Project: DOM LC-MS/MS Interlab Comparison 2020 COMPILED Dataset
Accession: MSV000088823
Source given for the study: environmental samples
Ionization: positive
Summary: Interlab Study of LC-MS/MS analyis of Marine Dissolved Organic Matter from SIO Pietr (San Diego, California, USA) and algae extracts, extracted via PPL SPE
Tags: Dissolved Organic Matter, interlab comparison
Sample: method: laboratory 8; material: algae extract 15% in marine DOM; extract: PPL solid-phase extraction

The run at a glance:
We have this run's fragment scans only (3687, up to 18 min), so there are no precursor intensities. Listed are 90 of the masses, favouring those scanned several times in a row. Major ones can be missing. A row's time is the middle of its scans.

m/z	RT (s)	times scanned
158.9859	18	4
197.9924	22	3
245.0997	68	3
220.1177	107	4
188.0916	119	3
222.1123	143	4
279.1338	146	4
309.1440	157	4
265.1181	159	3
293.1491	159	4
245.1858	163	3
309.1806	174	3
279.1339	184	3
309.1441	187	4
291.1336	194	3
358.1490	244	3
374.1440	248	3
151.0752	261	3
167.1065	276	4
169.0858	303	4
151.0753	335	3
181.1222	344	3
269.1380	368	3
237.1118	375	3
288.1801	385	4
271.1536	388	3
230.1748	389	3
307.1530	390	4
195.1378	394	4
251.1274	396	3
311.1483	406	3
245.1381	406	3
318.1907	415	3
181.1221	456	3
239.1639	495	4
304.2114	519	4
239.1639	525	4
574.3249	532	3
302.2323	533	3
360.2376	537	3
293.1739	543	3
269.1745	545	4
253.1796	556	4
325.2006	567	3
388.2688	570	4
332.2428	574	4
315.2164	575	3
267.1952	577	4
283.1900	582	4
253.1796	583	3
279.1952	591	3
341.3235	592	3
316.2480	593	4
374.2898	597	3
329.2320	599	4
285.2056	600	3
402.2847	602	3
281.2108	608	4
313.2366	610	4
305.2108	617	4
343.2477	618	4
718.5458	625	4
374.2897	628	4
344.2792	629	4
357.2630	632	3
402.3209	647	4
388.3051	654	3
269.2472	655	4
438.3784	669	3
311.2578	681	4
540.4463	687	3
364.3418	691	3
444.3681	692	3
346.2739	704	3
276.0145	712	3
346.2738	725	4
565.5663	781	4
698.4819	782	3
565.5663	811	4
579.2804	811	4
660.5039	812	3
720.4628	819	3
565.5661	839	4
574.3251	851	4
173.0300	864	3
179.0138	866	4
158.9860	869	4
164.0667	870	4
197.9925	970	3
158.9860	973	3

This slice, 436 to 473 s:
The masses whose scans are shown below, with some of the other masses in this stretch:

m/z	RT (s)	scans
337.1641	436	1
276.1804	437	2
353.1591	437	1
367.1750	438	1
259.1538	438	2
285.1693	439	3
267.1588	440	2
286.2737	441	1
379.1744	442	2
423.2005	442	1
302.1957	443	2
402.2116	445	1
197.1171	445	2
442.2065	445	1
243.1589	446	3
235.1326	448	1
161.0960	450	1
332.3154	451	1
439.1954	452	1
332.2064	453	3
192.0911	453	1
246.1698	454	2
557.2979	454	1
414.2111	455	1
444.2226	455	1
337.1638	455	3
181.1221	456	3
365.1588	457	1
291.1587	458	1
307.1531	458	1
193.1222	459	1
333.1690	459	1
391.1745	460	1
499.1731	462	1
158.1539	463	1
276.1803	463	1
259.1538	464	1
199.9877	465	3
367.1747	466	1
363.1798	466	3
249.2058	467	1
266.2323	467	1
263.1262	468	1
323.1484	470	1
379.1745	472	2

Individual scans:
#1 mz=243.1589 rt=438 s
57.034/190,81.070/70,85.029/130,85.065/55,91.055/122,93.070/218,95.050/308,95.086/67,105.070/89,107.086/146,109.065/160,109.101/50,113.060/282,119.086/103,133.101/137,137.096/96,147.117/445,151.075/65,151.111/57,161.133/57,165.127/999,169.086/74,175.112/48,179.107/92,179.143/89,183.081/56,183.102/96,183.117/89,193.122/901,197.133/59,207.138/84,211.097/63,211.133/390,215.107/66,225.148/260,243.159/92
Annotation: Ion formula C13H23O4+; adduct and structure open. Confidence 1.00.
Fragment ions:
- 57.034 C3H5O+
- 81.070 C6H9+
- 85.029 C4H5O2+
- 85.065 C5H9O+
- 91.055 C7H7+
- 93.070 C7H9+
- 95.050 C6H7O+
- 95.086 C7H11+
- 105.070 C8H9+
- 107.086 C8H11+
- 109.065 C7H9O+
- 109.101 C8H13+
- 113.060 C6H9O2+
- 119.086 C9H11+
- 133.101 C10H13+
- 137.096 C9H13O+
- 147.117 C11H15+
- 151.111 C10H15O+ (C3H8O3 lost)
- 161.133 C12H17+
- 165.127 C11H17O+ (C2H6O3 lost)
- 169.086 C9H13O3+ (C4H10O lost)
- 175.112 C12H15O+
- 179.107 C11H15O2+
- 179.143 C12H19O+ (CH2O2 + H2O lost)
- 183.102 C10H15O3+ (C3H8O lost)
- 193.122 C12H17O2+
- 207.138 C13H19O2+ (2 H2O lost)
- 211.133 C12H19O3+ (CH4O lost)
- 225.148 C13H21O3+ (H2O lost)
- 243.159 precursor

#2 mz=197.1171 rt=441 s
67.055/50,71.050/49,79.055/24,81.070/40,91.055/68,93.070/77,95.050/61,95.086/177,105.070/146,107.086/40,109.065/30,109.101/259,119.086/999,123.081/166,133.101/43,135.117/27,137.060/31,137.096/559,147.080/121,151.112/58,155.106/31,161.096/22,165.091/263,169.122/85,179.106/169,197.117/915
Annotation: Ion formula C11H17O3+; adduct and structure open. Confidence 1.00.
Fragment ions:
- 67.055 C5H7+
- 71.050 C4H7O+
- 91.055 C7H7+
- 93.070 C7H9+
- 95.050 C6H7O+
- 95.086 C7H11+
- 105.070 C8H9+ (C3H8O3 lost)
- 107.086 C8H11+ (C3H6O3 lost)
- 109.101 C8H13+ (C3H4O3 lost)
- 119.086 C9H11+ (C2H6O3 lost)
- 123.081 C8H11O+ (C3H6O2 lost)
- 133.101 C10H13+ (CH2O2 + H2O lost)
- 137.096 C9H13O+ (C2H4O2 lost)
- 147.080 C10H11O+
- 151.112 C10H15O+ (CH2O2 lost)
- 165.091 C10H13O2+ (CH4O lost)
- 169.122 C10H17O2+ (CO lost)
- 179.106 C11H15O2+ (H2O lost)
- 197.117 precursor

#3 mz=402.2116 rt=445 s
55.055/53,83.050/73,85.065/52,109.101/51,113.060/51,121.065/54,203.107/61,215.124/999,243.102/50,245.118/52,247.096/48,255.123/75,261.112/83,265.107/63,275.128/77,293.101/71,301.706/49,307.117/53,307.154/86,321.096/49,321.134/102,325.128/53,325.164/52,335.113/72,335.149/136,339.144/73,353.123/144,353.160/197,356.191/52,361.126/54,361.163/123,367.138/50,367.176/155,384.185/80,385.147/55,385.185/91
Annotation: Ion formula C19H32NO8+; adduct and structure open. This scan alone may not settle the call. Much of the strong signal is not assigned to this ion.

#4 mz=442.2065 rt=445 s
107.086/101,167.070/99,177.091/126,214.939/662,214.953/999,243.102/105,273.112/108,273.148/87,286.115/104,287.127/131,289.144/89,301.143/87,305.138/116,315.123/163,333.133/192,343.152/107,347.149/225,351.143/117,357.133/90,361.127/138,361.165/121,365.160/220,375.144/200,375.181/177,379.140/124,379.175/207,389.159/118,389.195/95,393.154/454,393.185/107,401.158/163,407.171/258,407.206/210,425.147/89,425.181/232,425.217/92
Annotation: Ion C21H32NO9+, likely [M+NH4]+ of C21H28O9; structure open.

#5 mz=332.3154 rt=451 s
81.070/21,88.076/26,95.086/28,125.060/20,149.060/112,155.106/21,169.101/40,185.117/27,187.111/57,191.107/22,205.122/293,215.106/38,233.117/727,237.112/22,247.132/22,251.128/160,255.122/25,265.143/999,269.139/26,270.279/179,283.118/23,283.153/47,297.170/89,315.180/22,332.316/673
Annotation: Ion formula C19H42NO3+; adduct and structure open. This scan alone may not settle the call. Much of the strong signal is not assigned to this ion.

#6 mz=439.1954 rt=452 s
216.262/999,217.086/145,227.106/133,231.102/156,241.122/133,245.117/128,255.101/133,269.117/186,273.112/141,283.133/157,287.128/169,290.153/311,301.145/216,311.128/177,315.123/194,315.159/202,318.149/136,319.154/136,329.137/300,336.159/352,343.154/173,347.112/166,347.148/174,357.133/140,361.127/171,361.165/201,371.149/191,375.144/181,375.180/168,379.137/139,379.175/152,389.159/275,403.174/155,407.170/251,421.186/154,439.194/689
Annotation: Precursor loses H2O to 421.186, CH4O to 407.170, C2H4O2 to 379.175, CH2O2 + H2O to 375.180.

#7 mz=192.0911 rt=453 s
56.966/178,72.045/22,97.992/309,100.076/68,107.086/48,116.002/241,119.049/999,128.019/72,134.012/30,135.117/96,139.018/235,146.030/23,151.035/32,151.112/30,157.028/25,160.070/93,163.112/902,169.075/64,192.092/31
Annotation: Small ions: 100.076 C5H10NO+.

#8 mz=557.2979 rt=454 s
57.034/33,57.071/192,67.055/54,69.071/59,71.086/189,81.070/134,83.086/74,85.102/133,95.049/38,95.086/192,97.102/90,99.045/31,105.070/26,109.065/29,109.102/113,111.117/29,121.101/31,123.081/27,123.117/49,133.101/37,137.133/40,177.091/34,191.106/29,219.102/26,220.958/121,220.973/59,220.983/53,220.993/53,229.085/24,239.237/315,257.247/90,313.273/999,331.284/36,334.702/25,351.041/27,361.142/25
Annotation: Likely the lipid SQMG 16:0 (C25H48O11S, [M+H]+). Confidence 0.70.
Fragment ions:
- 57.071 C4H9+
- 67.055 C5H7+
- 69.071 C5H9+
- 71.086 C5H11+
- 81.070 C6H9+
- 83.086 C6H11+
- 85.102 C6H13+
- 95.086 C7H11+
- 97.102 C7H13+
- 109.102 C8H13+
- 123.117 C9H15+
- 137.133 C10H17+
- 220.993 C6H5O9+
- 239.237 C16H31O+
- 257.247 C16H33O2+
- 313.273 C19H37O3+

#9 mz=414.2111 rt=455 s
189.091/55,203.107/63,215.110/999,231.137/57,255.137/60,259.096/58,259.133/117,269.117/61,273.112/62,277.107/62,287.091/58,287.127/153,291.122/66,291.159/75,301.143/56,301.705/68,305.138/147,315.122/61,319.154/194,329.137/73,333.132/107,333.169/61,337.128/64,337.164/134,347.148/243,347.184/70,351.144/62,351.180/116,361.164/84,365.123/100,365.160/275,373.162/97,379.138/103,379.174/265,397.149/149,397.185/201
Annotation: Ion C20H32NO8+, likely [M+NH4]+ of C20H28O8; structure open.

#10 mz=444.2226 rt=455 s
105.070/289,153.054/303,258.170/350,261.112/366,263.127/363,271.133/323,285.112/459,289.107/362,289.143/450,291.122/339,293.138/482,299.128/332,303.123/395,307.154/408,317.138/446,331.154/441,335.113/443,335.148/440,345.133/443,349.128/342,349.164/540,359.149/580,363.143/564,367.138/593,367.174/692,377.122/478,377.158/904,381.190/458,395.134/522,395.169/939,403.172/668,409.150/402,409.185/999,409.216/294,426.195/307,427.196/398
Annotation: Ion formula C21H34NO9+; adduct and structure open.

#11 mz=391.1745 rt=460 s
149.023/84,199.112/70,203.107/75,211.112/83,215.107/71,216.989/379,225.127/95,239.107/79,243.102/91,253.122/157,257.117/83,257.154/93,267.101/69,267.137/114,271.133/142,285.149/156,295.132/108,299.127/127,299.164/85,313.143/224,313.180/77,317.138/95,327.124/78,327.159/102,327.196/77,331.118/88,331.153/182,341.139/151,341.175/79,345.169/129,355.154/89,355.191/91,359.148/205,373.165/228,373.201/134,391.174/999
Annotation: Ion C21H27O7+, likely [M+H]+ of C21H26O7; structure open. Confidence 0.82.
Candidates for C21H26O7 [M+H]+, with the chance of each:
- COC1=CC(O)C2CC3OC(=O)CC4C(C)=C(OC)C(=O)C(C2(C)C1=O)C34C: 0.08
- Salvinorin B, COC(=O)C1CC(O)C(=O)C2C1(C)CCC1C(=O)OC(c3ccoc3)CC12C: 0.06
- none of these: 0.86
Fragment ions:
- 149.023 C8H5O3+
- 199.112 C14H15O+
- 203.107 C13H15O2+
- 211.112 C15H15O+
- 215.107 C14H15O2+
- 225.127 C16H17O+
- 239.107 C16H15O2+
- 243.102 C15H15O3+
- 253.122 C17H17O2+
- 257.117 C16H17O3+
- 257.154 C17H21O2+
- 271.133 C17H19O3+
- 285.149 C18H21O3+
- 299.164 C19H23O3+ (C2H4O4 lost)
- 313.143 C19H21O4+ (C2H6O3 lost)
- 313.180 C20H25O3+ (CH2O4 lost)
- 317.138 C18H21O5+ (C3H6O2 lost)
- 327.124 C19H19O5+
- 327.159 C20H23O4+ (CH2O2 + H2O lost)
- 331.118 C18H19O6+ (C3H8O lost)
- 341.139 C20H21O5+
- 355.154 C21H23O5+ (2 H2O lost)
- 373.165 C21H25O6+ (H2O lost)
- 391.174 precursor

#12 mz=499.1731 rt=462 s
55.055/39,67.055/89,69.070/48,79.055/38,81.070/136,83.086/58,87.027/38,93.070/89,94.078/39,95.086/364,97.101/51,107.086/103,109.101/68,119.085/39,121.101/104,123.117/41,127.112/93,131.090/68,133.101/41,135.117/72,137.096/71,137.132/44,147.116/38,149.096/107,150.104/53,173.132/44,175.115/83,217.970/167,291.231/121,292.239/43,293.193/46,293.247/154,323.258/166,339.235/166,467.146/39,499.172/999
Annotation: Small ions: 173.132 C13H17+, 149.096 C10H13O+, 137.132 C10H17+, 137.096 C9H13O+, 135.117 C10H15+, 133.101 C10H13+, 127.112 C8H15O+, 123.117 C9H15+, 121.101 C9H13+, 119.085 C9H11+, 109.101 C8H13+, 107.086 C8H11+, 97.101 C7H13+, 95.086 C7H11+, 93.070 C7H9+, 83.086 C6H11+, 81.070 C6H9+, 79.055 C6H7+, 69.070 C5H9+.

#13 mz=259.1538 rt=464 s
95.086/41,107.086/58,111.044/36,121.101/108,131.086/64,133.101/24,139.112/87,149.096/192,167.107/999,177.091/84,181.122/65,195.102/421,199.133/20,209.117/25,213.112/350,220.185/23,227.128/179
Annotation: Tentatively dimethyl 4-oxoundecanedioate, COC(=O)CCCCCCC(=O)CCC(=O)OC or a related isomer (C13H22O5, [M+H]+). Confidence 0.51.
Fragment ions:
- 95.086 C7H11+
- 107.086 C8H11+
- 121.101 C9H13+
- 131.086 C10H11+
- 139.112 C9H15O+
- 149.096 C10H13O+
- 167.107 C10H15O2+ (C3H8O3 lost)
- 177.091 C11H13O2+
- 181.122 C11H17O2+ (C2H6O3 lost)
- 195.102 C11H15O3+
- 213.112 C11H17O4+ (C2H6O lost)
- 227.128 C12H19O4+ (CH4O lost)

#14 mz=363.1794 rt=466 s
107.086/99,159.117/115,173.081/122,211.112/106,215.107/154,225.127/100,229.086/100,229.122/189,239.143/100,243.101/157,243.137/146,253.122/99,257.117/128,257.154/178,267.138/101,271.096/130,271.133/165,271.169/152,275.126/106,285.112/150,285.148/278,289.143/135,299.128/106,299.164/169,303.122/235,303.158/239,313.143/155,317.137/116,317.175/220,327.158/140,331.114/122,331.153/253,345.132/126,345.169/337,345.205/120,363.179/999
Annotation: Ion C20H27O6+, likely [M+H]+ of C20H26O6; structure open. Confidence 0.88.
Fragment ions:
- 107.086 C8H11+
- 159.117 C12H15+
- 173.081 C8H13O4+
- 211.112 C15H15O+
- 215.107 C14H15O2+
- 225.127 C16H17O+
- 229.086 C14H13O3+
- 229.122 C15H17O2+
- 239.143 C17H19O+
- 243.101 C15H15O3+
- 243.137 C16H19O2+
- 253.122 C17H17O2+
- 257.117 C16H17O3+
- 257.154 C17H21O2+
- 267.138 C18H19O2+
- 271.133 C17H19O3+ (C3H8O3 lost)
- 271.169 C18H23O2+ (C2H4O4 lost)
- 285.112 C17H17O4+
- 285.148 C18H21O3+ (C2H6O3 lost)
- 289.143 C17H21O4+ (C3H6O2 lost)
- 299.128 C18H19O4+
- 313.143 C19H21O4+
- 317.175 C19H25O4+ (CH2O2 lost)
- 345.169 C20H25O5+ (H2O lost)
- 363.179 precursor

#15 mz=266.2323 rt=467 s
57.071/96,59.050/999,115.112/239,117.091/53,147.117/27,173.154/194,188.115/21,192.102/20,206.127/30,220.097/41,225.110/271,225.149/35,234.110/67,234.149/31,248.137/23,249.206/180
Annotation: Tentatively 3-[3-(3-butoxypropoxy)propoxy]propan-1-ol, CCCCOCCCOCCCOCCCO or a related isomer (C13H28O4, [M+NH4]+). Confidence 0.57.
Candidates for C13H28O4 [M+NH4]+, with the chance of each:
- 3-[3-(3-butoxypropoxy)propoxy]propan-1-ol, CCCCOCCCOCCCOCCCO: 0.19
- Tri(propylene glycol) butyl ether, CCCCOCC(C)OCC(C)OCC(C)O: 0.06
- none of these: 0.75
Fragment ions:
- 57.071 C4H9+
- 59.050 C3H7O+
- 115.112 C7H15O+
- 117.091 C6H13O2+
- 173.154 C10H21O2+
- 249.206 C13H29O4+ (NH3 lost)

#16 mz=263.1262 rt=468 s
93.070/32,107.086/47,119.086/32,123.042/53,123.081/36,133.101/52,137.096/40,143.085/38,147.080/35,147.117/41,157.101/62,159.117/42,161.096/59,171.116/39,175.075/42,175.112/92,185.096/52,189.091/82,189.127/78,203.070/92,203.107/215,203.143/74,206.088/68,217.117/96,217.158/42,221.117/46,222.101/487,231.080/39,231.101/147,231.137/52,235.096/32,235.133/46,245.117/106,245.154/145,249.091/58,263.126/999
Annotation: Best ion formula, uncertain: C13H20NaO4+. Another ion of the same compound would help confirm this.

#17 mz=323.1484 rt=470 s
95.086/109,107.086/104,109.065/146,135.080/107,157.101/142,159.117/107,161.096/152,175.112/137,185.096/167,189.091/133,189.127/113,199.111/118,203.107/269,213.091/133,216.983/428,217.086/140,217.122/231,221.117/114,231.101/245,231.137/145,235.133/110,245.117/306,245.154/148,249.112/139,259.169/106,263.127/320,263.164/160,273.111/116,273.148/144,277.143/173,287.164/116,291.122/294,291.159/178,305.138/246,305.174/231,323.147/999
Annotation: Precursor loses H2O to 305.138, CH4O to 291.122, CH2O2 to 277.143, C2H4O2 to 263.127. Small ions: 161.096 C11H13O+, 159.117 C12H15+, 157.101 C12H13+, 135.080 C9H11O+, 109.065 C7H9O+, 107.086 C8H11+, 95.086 C7H11+.

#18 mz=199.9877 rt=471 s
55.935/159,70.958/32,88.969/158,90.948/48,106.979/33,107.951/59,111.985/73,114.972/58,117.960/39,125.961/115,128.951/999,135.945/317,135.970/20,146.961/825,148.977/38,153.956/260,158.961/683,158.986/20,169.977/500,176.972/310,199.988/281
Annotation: Reads as inorganic or metal-containing ion. Confidence 0.80.

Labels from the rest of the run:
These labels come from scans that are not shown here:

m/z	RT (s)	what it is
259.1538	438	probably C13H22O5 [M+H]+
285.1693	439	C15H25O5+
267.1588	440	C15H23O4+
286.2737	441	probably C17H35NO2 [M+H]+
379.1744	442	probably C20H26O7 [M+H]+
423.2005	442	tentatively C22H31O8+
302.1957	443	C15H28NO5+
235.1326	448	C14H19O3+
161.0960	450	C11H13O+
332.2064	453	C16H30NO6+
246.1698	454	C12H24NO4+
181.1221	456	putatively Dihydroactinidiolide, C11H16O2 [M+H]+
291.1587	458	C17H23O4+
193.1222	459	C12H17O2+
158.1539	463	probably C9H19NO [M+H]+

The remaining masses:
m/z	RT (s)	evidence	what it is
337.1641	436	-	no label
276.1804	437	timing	probably [M+NH4]+ of the molecule that gives 259.1538 (C13H22O5)
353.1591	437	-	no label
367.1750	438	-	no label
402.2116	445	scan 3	probably C19H32NO8+ (the spectrum may be mixed)
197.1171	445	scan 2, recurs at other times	C11H17O3+ (perhaps background, or a peak's tail)
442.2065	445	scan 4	probably C21H28O9 [M+NH4]+
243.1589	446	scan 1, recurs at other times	C13H23O4+ (perhaps background, or a peak's tail)
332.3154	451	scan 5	probably C19H42NO3+ (the spectrum may be mixed)
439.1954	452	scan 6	no label
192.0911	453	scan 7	no label
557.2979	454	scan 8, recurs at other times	likely SQMG 16:0, C25H48O11S [M+H]+ (perhaps background, or a peak's tail)
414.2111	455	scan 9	probably C20H28O8 [M+NH4]+
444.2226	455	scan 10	probably C21H34NO9+
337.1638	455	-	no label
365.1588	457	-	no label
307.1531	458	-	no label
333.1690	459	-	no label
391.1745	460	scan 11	probably C21H26O7 [M+H]+
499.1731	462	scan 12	no label
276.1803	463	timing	probably [M+NH4]+ of the molecule that gives 259.1538 (tentatively dimethyl 4-oxoundecanedioate or an isomer)
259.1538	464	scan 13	tentatively dimethyl 4-oxoundecanedioate or an isomer, C13H22O5 [M+H]+
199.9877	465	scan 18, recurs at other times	probably an inorganic or metal-containing ion (perhaps background, or a peak's tail)
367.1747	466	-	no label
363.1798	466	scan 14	probably C20H26O6 [M+H]+
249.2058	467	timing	probably [M+H]+ of the molecule that gives 266.2323 (tentatively 3-[3-(3-butoxypropoxy)propoxy]propan-1-ol or an isomer), usually a lab contaminant
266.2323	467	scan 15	tentatively 3-[3-(3-butoxypropoxy)propoxy]propan-1-ol or an isomer, C13H28O4 [M+NH4]+, usually a lab contaminant
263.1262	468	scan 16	tentatively C13H20NaO4+
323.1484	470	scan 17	no label
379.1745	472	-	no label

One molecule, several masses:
- At 438 s, 2 masses probably come from one molecule, C13H22O5: 259.1538 [M+H]+ and 276.1804 [M+NH4]+.
- At 464 s, 2 masses probably come from one molecule, tentatively dimethyl 4-oxoundecanedioate or an isomer (C13H22O5): 259.1538 [M+H]+ and 276.1803 [M+NH4]+.
- At 467 s, 2 masses probably come from one molecule, tentatively 3-[3-(3-butoxypropoxy)propoxy]propan-1-ol or an isomer (C13H28O4), usually a lab contaminant: 266.2323 [M+NH4]+ and 249.2058 [M+H]+.